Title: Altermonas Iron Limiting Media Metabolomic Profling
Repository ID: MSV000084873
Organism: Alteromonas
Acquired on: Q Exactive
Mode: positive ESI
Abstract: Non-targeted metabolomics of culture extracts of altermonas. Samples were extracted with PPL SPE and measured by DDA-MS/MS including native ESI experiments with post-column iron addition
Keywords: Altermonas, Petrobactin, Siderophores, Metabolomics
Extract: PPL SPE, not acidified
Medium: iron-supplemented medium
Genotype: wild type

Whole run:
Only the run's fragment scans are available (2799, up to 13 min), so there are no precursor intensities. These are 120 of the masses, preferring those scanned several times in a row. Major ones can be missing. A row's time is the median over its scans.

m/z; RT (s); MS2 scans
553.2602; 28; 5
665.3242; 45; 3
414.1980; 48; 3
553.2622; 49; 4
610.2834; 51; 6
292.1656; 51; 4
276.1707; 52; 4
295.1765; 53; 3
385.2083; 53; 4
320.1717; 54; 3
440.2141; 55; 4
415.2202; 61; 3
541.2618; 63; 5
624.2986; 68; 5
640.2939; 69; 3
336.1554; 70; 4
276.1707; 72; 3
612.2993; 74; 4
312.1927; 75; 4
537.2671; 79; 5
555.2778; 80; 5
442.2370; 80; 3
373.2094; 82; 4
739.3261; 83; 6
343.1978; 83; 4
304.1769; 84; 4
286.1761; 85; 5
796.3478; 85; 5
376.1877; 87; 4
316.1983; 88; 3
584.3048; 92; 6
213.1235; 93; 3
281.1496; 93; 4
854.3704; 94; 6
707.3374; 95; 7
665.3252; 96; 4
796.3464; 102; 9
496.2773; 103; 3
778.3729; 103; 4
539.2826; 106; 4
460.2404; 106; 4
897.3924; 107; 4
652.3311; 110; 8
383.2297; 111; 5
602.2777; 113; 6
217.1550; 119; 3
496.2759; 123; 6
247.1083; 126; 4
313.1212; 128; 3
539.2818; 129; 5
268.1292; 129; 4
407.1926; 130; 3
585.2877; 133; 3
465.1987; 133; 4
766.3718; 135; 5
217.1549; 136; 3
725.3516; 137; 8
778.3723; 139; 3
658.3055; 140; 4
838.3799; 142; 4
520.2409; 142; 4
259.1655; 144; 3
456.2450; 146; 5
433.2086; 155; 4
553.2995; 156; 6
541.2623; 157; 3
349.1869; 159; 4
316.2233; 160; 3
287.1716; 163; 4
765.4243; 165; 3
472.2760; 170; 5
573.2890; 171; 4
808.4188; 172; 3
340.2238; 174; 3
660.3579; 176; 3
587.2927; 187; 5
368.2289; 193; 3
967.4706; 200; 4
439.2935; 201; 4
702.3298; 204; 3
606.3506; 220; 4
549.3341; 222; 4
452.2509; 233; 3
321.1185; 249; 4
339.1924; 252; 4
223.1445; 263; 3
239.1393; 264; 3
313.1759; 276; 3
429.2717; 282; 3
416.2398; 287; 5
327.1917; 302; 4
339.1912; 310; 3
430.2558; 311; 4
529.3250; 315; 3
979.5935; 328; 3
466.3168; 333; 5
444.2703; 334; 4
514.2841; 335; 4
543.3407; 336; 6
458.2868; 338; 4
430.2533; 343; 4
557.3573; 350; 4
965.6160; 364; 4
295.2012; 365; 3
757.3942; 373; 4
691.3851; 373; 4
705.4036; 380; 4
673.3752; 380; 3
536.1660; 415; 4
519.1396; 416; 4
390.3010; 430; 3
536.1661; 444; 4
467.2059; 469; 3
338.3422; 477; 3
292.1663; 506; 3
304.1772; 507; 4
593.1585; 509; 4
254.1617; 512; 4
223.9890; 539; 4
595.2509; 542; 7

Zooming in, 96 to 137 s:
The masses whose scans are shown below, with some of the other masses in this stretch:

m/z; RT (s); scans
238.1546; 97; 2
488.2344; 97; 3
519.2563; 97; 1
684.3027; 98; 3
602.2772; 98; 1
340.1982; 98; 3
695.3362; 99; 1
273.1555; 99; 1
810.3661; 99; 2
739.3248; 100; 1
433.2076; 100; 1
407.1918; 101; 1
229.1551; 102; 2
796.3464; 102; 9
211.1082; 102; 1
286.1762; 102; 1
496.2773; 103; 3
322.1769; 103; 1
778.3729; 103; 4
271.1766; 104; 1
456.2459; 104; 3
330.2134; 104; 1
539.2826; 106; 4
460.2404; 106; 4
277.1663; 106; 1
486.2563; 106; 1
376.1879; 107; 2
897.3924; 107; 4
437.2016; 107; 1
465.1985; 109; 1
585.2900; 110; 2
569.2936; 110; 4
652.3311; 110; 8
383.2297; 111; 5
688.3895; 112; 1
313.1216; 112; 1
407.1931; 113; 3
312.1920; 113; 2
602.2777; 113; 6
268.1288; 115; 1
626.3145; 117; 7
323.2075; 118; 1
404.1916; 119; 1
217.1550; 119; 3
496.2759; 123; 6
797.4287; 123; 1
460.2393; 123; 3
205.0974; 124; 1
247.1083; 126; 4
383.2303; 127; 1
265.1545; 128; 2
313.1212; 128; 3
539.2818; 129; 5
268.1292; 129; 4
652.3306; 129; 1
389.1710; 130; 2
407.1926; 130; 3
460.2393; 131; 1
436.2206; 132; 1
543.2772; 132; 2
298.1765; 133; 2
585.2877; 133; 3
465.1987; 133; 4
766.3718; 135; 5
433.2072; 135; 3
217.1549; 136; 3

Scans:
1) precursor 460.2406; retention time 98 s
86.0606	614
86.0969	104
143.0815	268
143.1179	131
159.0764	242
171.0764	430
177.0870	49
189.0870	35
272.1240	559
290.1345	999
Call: Likely formula C19H33N5O8 ([M+H]+, ion C19H34N5O8+).
Assigned peaks:
  86.0606 C4H8NO+
  86.0969 C5H12N+
  143.0815 C6H11N2O2+
  143.1179 C7H15N2O+
  159.0764 C6H11N2O3+
  171.0764 C7H11N2O3+
  177.0870 C6H13N2O4+
  272.1240 C11H18N3O5+ (loss of C8H16N2O3)
  290.1345 C11H20N3O6+ (loss of C8H14N2O2)

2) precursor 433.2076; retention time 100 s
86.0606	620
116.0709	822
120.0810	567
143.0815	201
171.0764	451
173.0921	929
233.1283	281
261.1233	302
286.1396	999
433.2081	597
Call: Likely formula C21H28N4O6 ([M+H]+, ion C21H29N4O6+). Likely class: Carboxylic acids and derivatives.
Chance of each structure for C21H28N4O6 [M+H]+:
  NC(Cc1ccccc1)C(=O)N1CC(O)CC1C(=O)NCC(=O)N1CCCC1C(=O)O (in silico): 0.22
  other: 0.78
Assigned peaks:
  86.0606 C4H8NO+
  116.0709 C5H10NO2+
  120.0810 C8H10N+
  143.0815 C6H11N2O2+
  171.0764 C7H11N2O3+
  173.0921 C7H13N2O3+
  233.1283 C13H17N2O2+
  261.1233 C14H17N2O3+ (loss of C7H12N2O3)
  286.1396 C12H20N3O5+ (loss of C9H9NO)
  433.2081 C21H29N4O6+ precursor

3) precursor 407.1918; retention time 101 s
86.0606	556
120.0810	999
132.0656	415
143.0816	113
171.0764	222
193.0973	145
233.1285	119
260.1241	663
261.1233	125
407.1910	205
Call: Likely formula C19H26N4O6 ([M+H]+, ion C19H27N4O6+).
Chance of each structure for C19H26N4O6 [M+H]+:
  CC(NC(=O)CNC(=O)C1CC(O)CN1C(=O)C(N)Cc1ccccc1)C(=O)O (in silico): 0.20
  other: 0.80
Assigned peaks:
  86.0606 C4H8NO+
  120.0810 C8H10N+
  132.0656 C5H10NO3+
  143.0816 C6H11N2O2+
  171.0764 C7H11N2O3+
  193.0973 C10H13N2O2+
  233.1285 C13H17N2O2+ (loss of C6H10N2O4)
  260.1241 C10H18N3O5+ (loss of C9H9NO)
  261.1233 C14H17N2O3+ (loss of C5H10N2O3)
  407.1910 C19H27N4O6+ precursor

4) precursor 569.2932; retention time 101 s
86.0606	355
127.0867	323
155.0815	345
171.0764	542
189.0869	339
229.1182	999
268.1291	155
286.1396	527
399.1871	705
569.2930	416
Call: Likely formula C25H40N6O9 ([M+H]+, ion C25H41N6O9+).
Chance of each structure for C25H40N6O9 [M+H]+:
  CC(C)CC(NC(=O)CN)C(=O)N1CC(O)CC1C(=O)NCC(=O)N1CCCC1C(=O)N1CC(O)CC1C(=O)O (in silico): 0.08
  CCC(C)C(NC(=O)CN)C(=O)N1CC(O)CC1C(=O)NCC(=O)N1CCCC1C(=O)N1CC(O)CC1C(=O)O (in silico): 0.03
  other: 0.89
Assigned peaks:
  86.0606 C4H8NO+
  127.0867 C6H11N2O+
  155.0815 C7H11N2O2+
  171.0764 C7H11N2O3+
  189.0869 C7H13N2O4+
  229.1182 C10H17N2O4+
  268.1291 C12H18N3O4+
  286.1396 C12H20N3O5+
  399.1871 C17H27N4O7+ (loss of C8H14N2O2)
  569.2930 C25H41N6O9+ precursor

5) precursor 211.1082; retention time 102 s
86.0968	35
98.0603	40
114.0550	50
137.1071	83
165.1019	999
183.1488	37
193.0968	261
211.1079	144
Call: Composition C10H15N2O3+; not identified further. Likely class: Carboxylic acids and derivatives.
Chance of each structure for C10H14N2O3 [M+H]+:
  Pelopurin A, O=C1C2CCCN2C(=O)C2(O)CCCN12: 0.17
  Cyclic-Pro-hyp, O=C1C2CC(O)CN2C(=O)C2CCCN12: 0.16
  C=CCC1C(=O)N2CCCC2C(=O)N1O: 0.10
  other: 0.57
Assigned peaks:
  114.0550 C5H8NO2+ (loss of C5H7NO)
  137.1071 C8H13N2+ (loss of C2H2O3)
  165.1019 C9H13N2O+ (loss of CH2O2)
  193.0968 C10H13N2O2+ (loss of H2O)
  211.1079 C10H15N2O3+ precursor

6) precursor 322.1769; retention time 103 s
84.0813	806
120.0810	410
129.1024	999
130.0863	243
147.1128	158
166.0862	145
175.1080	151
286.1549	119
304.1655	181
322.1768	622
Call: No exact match. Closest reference: a known compound, NCCCCC(NC(=O)Cc1ccccc1)C(=O)O ([M+H]+ 265.1547), shifted by +57.0215 (+C2H3NO). So [M+H]+ of C16H23N3O4. The link is tentative.
Assigned peaks:
  84.0813 C5H10N+
  129.1024 C6H13N2O+ (loss of C10H11NO3)
  130.0863 C6H12NO2+ (loss of C10H12N2O2)
  147.1128 C6H15N2O2+ (loss of C10H9NO2)
  286.1549 C16H20N3O2+ (loss of 2 H2O)
  304.1655 C16H22N3O3+ (loss of H2O)
  322.1768 C16H24N3O4+ precursor

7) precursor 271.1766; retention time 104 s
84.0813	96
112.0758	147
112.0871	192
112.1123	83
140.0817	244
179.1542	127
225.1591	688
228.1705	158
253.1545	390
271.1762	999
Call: Composition C12H23N4O3+; not identified further.

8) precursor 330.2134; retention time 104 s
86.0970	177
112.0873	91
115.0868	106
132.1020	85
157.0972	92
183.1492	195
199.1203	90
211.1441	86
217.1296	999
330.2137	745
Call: Tentative composition C14H28N5O4+. This scan alone may not settle the call.
Assigned peaks:
  86.0970 C5H12N+
  112.0873 C5H10N3+
  115.0868 C5H11N2O+
  132.1020 C6H14NO2+ (loss of C8H14N4O2)
  157.0972 C7H13N2O2+ (loss of C7H15N3O2)
  183.1492 C10H19N2O+ (loss of C4H9N3O3)
  211.1441 C11H19N2O2+ (loss of C3H9N3O2)
  217.1296 C8H17N4O3+ (loss of C6H11NO)
  330.2137 C14H28N5O4+ precursor

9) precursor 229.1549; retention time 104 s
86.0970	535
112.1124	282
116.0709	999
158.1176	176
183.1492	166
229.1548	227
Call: Composition C11H21N2O3+; not identified further. Likely class: Carboxylic acids and derivatives.
Assigned peaks:
  86.0970 C5H12N+ (loss of C6H9NO3)
  112.1124 C7H14N+ (loss of C4H7NO3)
  116.0709 C5H10NO2+ (loss of C6H11NO)
  158.1176 C8H16NO2+ (loss of C3H5NO)
  183.1492 C10H19N2O+ (loss of CH2O2)
  229.1548 C11H21N2O3+ precursor

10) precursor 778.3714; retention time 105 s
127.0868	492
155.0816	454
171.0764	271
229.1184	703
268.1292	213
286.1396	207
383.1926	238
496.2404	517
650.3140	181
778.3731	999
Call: Likely formula C34H51N9O12 ([M+H]+, ion C34H52N9O12+).
Assigned peaks:
  127.0868 C6H11N2O+
  155.0816 C7H11N2O2+
  171.0764 C7H11N2O3+
  229.1184 C10H17N2O4+
  286.1396 C12H20N3O5+
  778.3731 C34H52N9O12+ precursor

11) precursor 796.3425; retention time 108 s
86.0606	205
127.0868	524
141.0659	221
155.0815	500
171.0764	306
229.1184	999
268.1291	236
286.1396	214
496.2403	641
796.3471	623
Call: Fragments with one fitting formula: 171.0764 C7H11N2O3+, 141.0659 C6H9N2O2+, 127.0868 C6H11N2O+, 86.0606 C4H8NO+. Formula: undetermined. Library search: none.

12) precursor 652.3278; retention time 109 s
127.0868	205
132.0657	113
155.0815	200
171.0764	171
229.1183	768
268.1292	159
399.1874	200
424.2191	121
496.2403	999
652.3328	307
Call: Likely formula C29H45N7O10 ([M+H]+, ion C29H46N7O10+).
Assigned peaks:
  127.0868 C6H11N2O+
  132.0657 C5H10NO3+
  155.0815 C7H11N2O2+
  171.0764 C7H11N2O3+
  229.1183 C10H17N2O4+
  399.1874 C17H27N4O7+
  496.2403 C22H34N5O8+ (loss of C7H12N2O2)
  652.3328 C29H46N7O10+ precursor

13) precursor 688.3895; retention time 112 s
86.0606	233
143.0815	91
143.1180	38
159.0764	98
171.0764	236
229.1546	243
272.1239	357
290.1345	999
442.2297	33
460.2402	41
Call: Fragments with one fitting formula: 171.0764 C7H11N2O3+, 159.0764 C6H11N2O3+, 143.0815 C6H11N2O2+, 86.0606 C4H8NO+. Formula: undetermined. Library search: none.

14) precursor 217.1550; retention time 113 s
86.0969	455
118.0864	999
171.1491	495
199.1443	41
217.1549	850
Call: Likely formula C10H20N2O3 ([M+H]+, ion C10H21N2O3+). Likely class: Carboxylic acids and derivatives.
Assigned peaks:
  86.0969 C5H12N+ (loss of C5H9NO3)
  118.0864 C5H12NO2+ (loss of C5H9NO)
  171.1491 C9H19N2O+ (loss of CH2O2)
  199.1443 C10H19N2O2+ (loss of H2O)
  217.1549 C10H21N2O3+ precursor

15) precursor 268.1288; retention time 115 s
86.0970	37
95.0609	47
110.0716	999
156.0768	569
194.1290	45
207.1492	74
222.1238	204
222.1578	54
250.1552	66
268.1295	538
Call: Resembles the [M+H]+ spectrum of C4:0 N-Acyl Histidine (CCCC(=O)NC(Cc1c[nH]cn1)C(=O)O, m/z 226.1186); the precursor differs by +C2H2O. So [M+H]+ of C12H17N3O4. Treat the relationship as a lead only.
Assigned peaks:
  95.0609 C5H7N2+ (loss of C7H11NO4)
  110.0716 C5H8N3+ (loss of C7H10O4)
  156.0768 C6H10N3O2+ (loss of C6H8O2)
  222.1238 C11H16N3O2+ (loss of CH2O2)
  268.1295 C12H18N3O4+ precursor

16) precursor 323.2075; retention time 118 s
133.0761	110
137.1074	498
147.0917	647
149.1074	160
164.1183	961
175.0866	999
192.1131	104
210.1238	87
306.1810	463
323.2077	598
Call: Likely formula C16H26N4O3 ([M+H]+, ion C16H27N4O3+). Likely class: Carboxylic acids and derivatives.
Assigned peaks:
  133.0761 C8H9N2+ (loss of C8H18N2O3)
  137.1074 C8H13N2+ (loss of C8H14N2O3)
  147.0917 C9H11N2+ (loss of C7H16N2O3)
  149.1074 C9H13N2+ (loss of C7H14N2O3)
  164.1183 C9H14N3+ (loss of C7H13NO3)
  175.0866 C10H11N2O+ (loss of C6H16N2O2)
  192.1131 C10H14N3O+ (loss of C6H13NO2)
  210.1238 C10H16N3O2+ (loss of C6H11NO)
  306.1810 C16H24N3O3+ (loss of NH3)
  323.2077 C16H27N4O3+ precursor

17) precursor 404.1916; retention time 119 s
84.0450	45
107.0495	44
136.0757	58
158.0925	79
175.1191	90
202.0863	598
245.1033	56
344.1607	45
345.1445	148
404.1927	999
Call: Tentative composition C19H26N5O5+. This scan alone may not settle the call.
Assigned peaks:
  84.0450 C4H6NO+
  107.0495 C7H7O+
  136.0757 C8H10NO+
  158.0925 C6H12N3O2+
  175.1191 C6H15N4O2+
  202.0863 C12H12NO2+
  245.1033 C12H13N4O2+ (loss of C7H13NO3)
  344.1607 C18H22N3O4+ (loss of CH4N2O)
  345.1445 C18H21N2O5+ (loss of CH5N3)
  404.1927 C19H26N5O5+ precursor

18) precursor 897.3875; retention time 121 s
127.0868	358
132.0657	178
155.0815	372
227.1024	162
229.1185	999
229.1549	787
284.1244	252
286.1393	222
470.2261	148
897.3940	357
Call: Fragments with one fitting formula: 132.0657 C5H10NO3+, 127.0868 C6H11N2O+. Formula: undetermined. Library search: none.

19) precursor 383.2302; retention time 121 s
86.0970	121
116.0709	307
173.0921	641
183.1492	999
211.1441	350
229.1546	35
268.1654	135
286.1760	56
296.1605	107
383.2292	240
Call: Composition C18H31N4O5+; not identified further. Likely class: Polypeptides. Possibly formed in the source.
Assigned peaks:
  86.0970 C5H12N+
  116.0709 C5H10NO2+
  173.0921 C7H13N2O3+
  183.1492 C10H19N2O+
  211.1441 C11H19N2O2+ (loss of C7H12N2O3)
  268.1654 C13H22N3O3+ (loss of C5H9NO2)
  286.1760 C13H24N3O4+ (loss of C5H7NO)
  296.1605 C14H22N3O4+ (loss of C4H9NO)
  383.2292 C18H31N4O5+ precursor

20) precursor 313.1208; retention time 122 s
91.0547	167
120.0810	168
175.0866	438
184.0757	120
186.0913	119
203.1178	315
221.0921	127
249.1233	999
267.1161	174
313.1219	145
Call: Likely formula C14H20N2O4S ([M+H]+, ion C14H21N2O4S+). Likely class: Carboxylic acids and derivatives.
Chance of each structure for C14H20N2O4S [M+H]+:
  CS(=O)CCC(N)C(=O)NC(Cc1ccccc1)C(=O)O (in silico): 0.22
  other: 0.78
Assigned peaks:
  91.0547 C7H7+
  120.0810 C8H10N+ (loss of C6H11NO4S)
  175.0866 C10H11N2O+ (loss of C4H10O3S)
  184.0757 C12H10NO+
  186.0913 C12H12NO+
  203.1178 C12H15N2O+ (loss of C2H6O3S)
  221.0921 C11H13N2O3+ (loss of C3H8OS)
  249.1233 C13H17N2O3+ (loss of CH4OS)
  267.1161 C13H19N2O2S+ (loss of CH2O2)
  313.1219 C14H21N2O4S+ precursor

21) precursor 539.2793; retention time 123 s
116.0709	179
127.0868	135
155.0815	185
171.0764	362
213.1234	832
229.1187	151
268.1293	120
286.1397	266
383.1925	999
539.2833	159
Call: Fragments with one fitting formula: 171.0764 C7H11N2O3+, 116.0709 C5H10NO2+. Candidate ion formulas, none certain: C27H43N2O7S+ 0.21. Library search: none.

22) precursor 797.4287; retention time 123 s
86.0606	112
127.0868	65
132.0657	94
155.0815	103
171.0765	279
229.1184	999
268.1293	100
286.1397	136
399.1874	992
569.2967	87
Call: Fragments with one fitting formula: 171.0765 C7H11N2O3+, 132.0657 C5H10NO3+, 127.0868 C6H11N2O+, 86.0606 C4H8NO+. Formula: undetermined. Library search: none.

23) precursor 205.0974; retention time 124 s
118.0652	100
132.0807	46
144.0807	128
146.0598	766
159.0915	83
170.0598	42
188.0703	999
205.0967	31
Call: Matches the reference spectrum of Tryptophan. Formula C11H12N2O2, ion [M+H]+, structure NC(Cc1c[nH]c2ccccc12)C(=O)O. Alternative with the same formula: O=C(O)CNCc1c[nH]c2ccccc12.
Assigned peaks:
  118.0652 C8H8N+ (loss of C3H5NO2)
  132.0807 C9H10N+ (loss of C2H3NO2)
  144.0807 C10H10N+ (loss of CH3NO2)
  146.0598 C9H8NO+ (loss of C2H5NO)
  159.0915 C10H11N2+ (loss of CH2O2)
  170.0598 C11H8NO+ (loss of H2O + NH3)
  188.0703 C11H10NO2+ (loss of NH3)
  205.0967 C11H13N2O2+ precursor

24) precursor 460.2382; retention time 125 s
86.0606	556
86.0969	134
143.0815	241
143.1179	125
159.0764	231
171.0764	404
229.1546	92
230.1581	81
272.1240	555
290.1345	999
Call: Likely formula C19H33N5O8 ([M+H]+, ion C19H34N5O8+). Likely class: Carboxylic acids and derivatives.
Assigned peaks:
  86.0606 C4H8NO+
  86.0969 C5H12N+
  143.0815 C6H11N2O2+
  143.1179 C7H15N2O+
  159.0764 C6H11N2O3+
  171.0764 C7H11N2O3+
  229.1546 C11H21N2O3+
  272.1240 C11H18N3O5+ (loss of C8H16N2O3)
  290.1345 C11H20N3O6+ (loss of C8H14N2O2)

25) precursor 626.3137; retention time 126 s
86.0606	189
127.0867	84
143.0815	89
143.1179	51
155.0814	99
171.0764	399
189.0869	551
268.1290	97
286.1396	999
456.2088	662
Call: Likely formula C27H43N7O10 ([M+H]+, ion C27H44N7O10+).
Assigned peaks:
  86.0606 C4H8NO+
  127.0867 C6H11N2O+
  143.0815 C6H11N2O2+
  143.1179 C7H15N2O+
  155.0814 C7H11N2O2+
  171.0764 C7H11N2O3+
  189.0869 C7H13N2O4+
  268.1290 C12H18N3O4+
  286.1396 C12H20N3O5+
  456.2088 C19H30N5O8+ (loss of C8H14N2O2)

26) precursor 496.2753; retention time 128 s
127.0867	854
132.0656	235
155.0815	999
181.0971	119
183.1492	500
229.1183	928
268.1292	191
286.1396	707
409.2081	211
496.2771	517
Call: Likely formula C23H37N5O7 ([M+H]+, ion C23H38N5O7+). Likely class: Polypeptides.
Chance of each structure for C23H37N5O7 [M+H]+:
  CC(C)CC(NC(=O)C1CCCN1)C(=O)NCC(=O)N1CCCC1C(=O)N1CC(O)CC1C(=O)O (in silico): 0.08
  CCC(C)C(NC(=O)C1CCCN1)C(=O)NCC(=O)N1CCCC1C(=O)N1CC(O)CC1C(=O)O (in silico): 0.03
  other: 0.89
Assigned peaks:
  127.0867 C6H11N2O+
  132.0656 C5H10NO3+
  155.0815 C7H11N2O2+
  181.0971 C9H13N2O2+
  183.1492 C10H19N2O+
  229.1183 C10H17N2O4+
  268.1292 C12H18N3O4+
  286.1396 C12H20N3O5+
  409.2081 C19H29N4O6+ (loss of C4H9NO)
  496.2771 C23H38N5O7+ precursor

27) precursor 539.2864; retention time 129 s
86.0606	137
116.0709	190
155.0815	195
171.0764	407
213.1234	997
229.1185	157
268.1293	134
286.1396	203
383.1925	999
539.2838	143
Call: Fragments with one fitting formula: 171.0764 C7H11N2O3+, 116.0709 C5H10NO2+, 86.0606 C4H8NO+. Formula: undetermined. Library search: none.

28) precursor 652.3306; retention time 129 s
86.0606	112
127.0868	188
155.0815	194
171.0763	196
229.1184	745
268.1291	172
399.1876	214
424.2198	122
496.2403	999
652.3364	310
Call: Likely formula C29H45N7O10 ([M+H]+, ion C29H46N7O10+).
Assigned peaks:
  86.0606 C4H8NO+
  127.0868 C6H11N2O+
  155.0815 C7H11N2O2+
  171.0763 C7H11N2O3+
  229.1184 C10H17N2O4+
  268.1291 C12H18N3O4+
  399.1876 C17H27N4O7+
  496.2403 C22H34N5O8+ (loss of C7H12N2O2)
  652.3364 C29H46N7O10+ precursor

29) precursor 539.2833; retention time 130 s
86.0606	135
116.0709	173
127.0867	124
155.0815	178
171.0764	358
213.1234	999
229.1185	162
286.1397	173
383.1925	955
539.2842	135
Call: Tentative composition C24H39N6O8+. This ion alone may not settle the call.
Assigned peaks:
  86.0606 C4H8NO+
  116.0709 C5H10NO2+
  127.0867 C6H11N2O+
  155.0815 C7H11N2O2+
  171.0764 C7H11N2O3+
  213.1234 C10H17N2O3+
  229.1185 C10H17N2O4+
  286.1397 C12H20N3O5+
  383.1925 C17H27N4O6+ (loss of C7H12N2O2)
  539.2842 C24H39N6O8+ precursor

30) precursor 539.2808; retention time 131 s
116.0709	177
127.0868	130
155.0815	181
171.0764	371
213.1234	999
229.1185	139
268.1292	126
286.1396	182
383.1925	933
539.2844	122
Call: Fragments with one fitting formula: 171.0764 C7H11N2O3+, 127.0868 C6H11N2O+, 116.0709 C5H10NO2+. Formula: undetermined. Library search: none.

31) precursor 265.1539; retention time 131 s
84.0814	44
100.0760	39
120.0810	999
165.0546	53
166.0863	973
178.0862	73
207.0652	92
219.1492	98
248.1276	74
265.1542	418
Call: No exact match. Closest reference: Glycyl-L-phenylalanine, NCC(=O)NC(Cc1ccccc1)C(=O)O ([M+H]+ 223.1077), shifted by +42.0470 (+C3H6). Ion C14H21N2O3+, neutral C14H20N2O3. The link is tentative.
Assigned peaks:
  84.0814 C5H10N+ (loss of C9H11NO3)
  120.0810 C8H10N+ (loss of C6H11NO3)
  165.0546 C9H9O3+ (loss of C5H12N2)
  166.0863 C9H12NO2+ (loss of C5H9NO)
  178.0862 C10H12NO2+ (loss of C4H9NO)
  219.1492 C13H19N2O+ (loss of CH2O2)
  248.1276 C14H18NO3+ (loss of NH3)
  265.1542 C14H21N2O3+ precursor

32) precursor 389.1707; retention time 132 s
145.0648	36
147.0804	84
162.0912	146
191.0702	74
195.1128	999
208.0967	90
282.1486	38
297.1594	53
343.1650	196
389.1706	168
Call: Likely formula C20H24N2O6 ([M+H]+, ion C20H25N2O6+). Likely class: Carboxylic acids and derivatives.
Chance of each structure for C20H24N2O6 [M+H]+:
  NC(Cc1ccc(OCCOc2ccc(CC(N)C(=O)O)cc2)cc1)C(=O)O: 0.14
  other: 0.86
Assigned peaks:
  147.0804 C10H11O+
  162.0912 C10H12NO+
  191.0702 C11H11O3+ (loss of C9H14N2O3)
  195.1128 C10H15N2O2+ (loss of C10H10O4)
  208.0967 C11H14NO3+ (loss of C9H11NO3)
  297.1594 C18H21N2O2+ (loss of C2H4O4)
  343.1650 C19H23N2O4+ (loss of CH2O2)
  389.1706 C20H25N2O6+ precursor

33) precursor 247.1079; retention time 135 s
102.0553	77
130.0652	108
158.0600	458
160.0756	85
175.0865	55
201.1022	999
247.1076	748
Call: Likely formula C13H14N2O3 ([M+H]+, ion C13H15N2O3+). Likely class: Carboxylic acids and derivatives.
Assigned peaks:
  102.0553 C4H8NO2+ (loss of C9H7NO)
  130.0652 C9H8N+ (loss of C4H7NO3)
  158.0600 C10H8NO+ (loss of C3H7NO2)
  160.0756 C10H10NO+ (loss of C3H5NO2)
  175.0865 C10H11N2O+ (loss of C3H4O2)
  201.1022 C12H13N2O+ (loss of CH2O2)
  247.1076 C13H15N2O3+ precursor

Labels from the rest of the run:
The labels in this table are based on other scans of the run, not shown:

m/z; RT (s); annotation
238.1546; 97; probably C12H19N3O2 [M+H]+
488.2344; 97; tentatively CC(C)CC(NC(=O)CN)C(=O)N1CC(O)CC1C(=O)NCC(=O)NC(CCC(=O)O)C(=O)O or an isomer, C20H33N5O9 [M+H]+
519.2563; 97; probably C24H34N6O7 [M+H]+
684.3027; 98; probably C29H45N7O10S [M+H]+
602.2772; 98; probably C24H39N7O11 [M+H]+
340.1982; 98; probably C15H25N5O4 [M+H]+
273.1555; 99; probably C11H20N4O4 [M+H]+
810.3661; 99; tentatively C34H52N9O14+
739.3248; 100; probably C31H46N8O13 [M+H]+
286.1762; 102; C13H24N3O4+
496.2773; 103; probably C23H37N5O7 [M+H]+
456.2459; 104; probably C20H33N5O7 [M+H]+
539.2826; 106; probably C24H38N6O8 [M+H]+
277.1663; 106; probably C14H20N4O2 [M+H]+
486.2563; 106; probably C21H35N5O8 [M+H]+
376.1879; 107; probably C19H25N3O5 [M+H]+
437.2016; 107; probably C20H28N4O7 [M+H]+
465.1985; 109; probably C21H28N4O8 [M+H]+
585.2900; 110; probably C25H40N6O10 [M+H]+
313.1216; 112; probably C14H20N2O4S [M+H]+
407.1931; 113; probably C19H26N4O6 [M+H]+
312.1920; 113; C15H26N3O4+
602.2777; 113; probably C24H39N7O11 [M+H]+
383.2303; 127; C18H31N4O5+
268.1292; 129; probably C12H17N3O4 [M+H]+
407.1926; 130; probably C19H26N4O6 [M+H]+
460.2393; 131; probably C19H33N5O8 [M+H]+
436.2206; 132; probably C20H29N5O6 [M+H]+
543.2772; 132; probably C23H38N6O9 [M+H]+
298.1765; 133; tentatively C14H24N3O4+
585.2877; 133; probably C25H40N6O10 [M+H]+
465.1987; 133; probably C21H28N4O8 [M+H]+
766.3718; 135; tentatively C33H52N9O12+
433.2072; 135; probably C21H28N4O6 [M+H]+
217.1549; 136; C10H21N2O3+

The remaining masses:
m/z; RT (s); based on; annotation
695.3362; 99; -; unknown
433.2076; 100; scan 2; probably C21H28N4O6 [M+H]+
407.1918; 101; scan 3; probably C19H26N4O6 [M+H]+
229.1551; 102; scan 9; C11H21N2O3+
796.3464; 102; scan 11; unknown
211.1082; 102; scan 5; C10H15N2O3+
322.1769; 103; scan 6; probably C16H23N3O4 [M+H]+
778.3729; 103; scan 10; probably C34H51N9O12 [M+H]+
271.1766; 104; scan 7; probably C12H23N4O3+
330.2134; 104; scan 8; tentatively C14H28N5O4+
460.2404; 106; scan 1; probably C19H33N5O8 [M+H]+
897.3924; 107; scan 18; unknown
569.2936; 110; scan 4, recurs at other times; probably C25H40N6O9 [M+H]+ (perhaps background, or a peak's tail)
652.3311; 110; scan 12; probably C29H45N7O10 [M+H]+
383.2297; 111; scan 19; C18H31N4O5+
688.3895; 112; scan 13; unknown
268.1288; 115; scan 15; probably C12H17N3O4 [M+H]+
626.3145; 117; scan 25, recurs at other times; probably C27H43N7O10 [M+H]+ (perhaps background, or a peak's tail)
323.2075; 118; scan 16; probably C16H26N4O3 [M+H]+
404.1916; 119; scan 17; tentatively C19H26N5O5+
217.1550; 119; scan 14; probably C10H20N2O3 [M+H]+
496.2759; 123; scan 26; probably C23H37N5O7 [M+H]+
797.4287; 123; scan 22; unknown
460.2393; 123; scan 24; probably C19H33N5O8 [M+H]+
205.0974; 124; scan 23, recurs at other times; putatively Tryptophan or an isomer, C11H12N2O2 [M+H]+ (perhaps background, or a peak's tail)
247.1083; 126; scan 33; probably C13H14N2O3 [M+H]+
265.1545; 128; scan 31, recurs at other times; probably C14H20N2O3 [M+H]+ (perhaps background, or a peak's tail)
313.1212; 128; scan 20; probably C14H20N2O4S [M+H]+
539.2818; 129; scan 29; tentatively C24H39N6O8+
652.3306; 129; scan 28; probably C29H45N7O10 [M+H]+
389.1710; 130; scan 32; probably C20H24N2O6 [M+H]+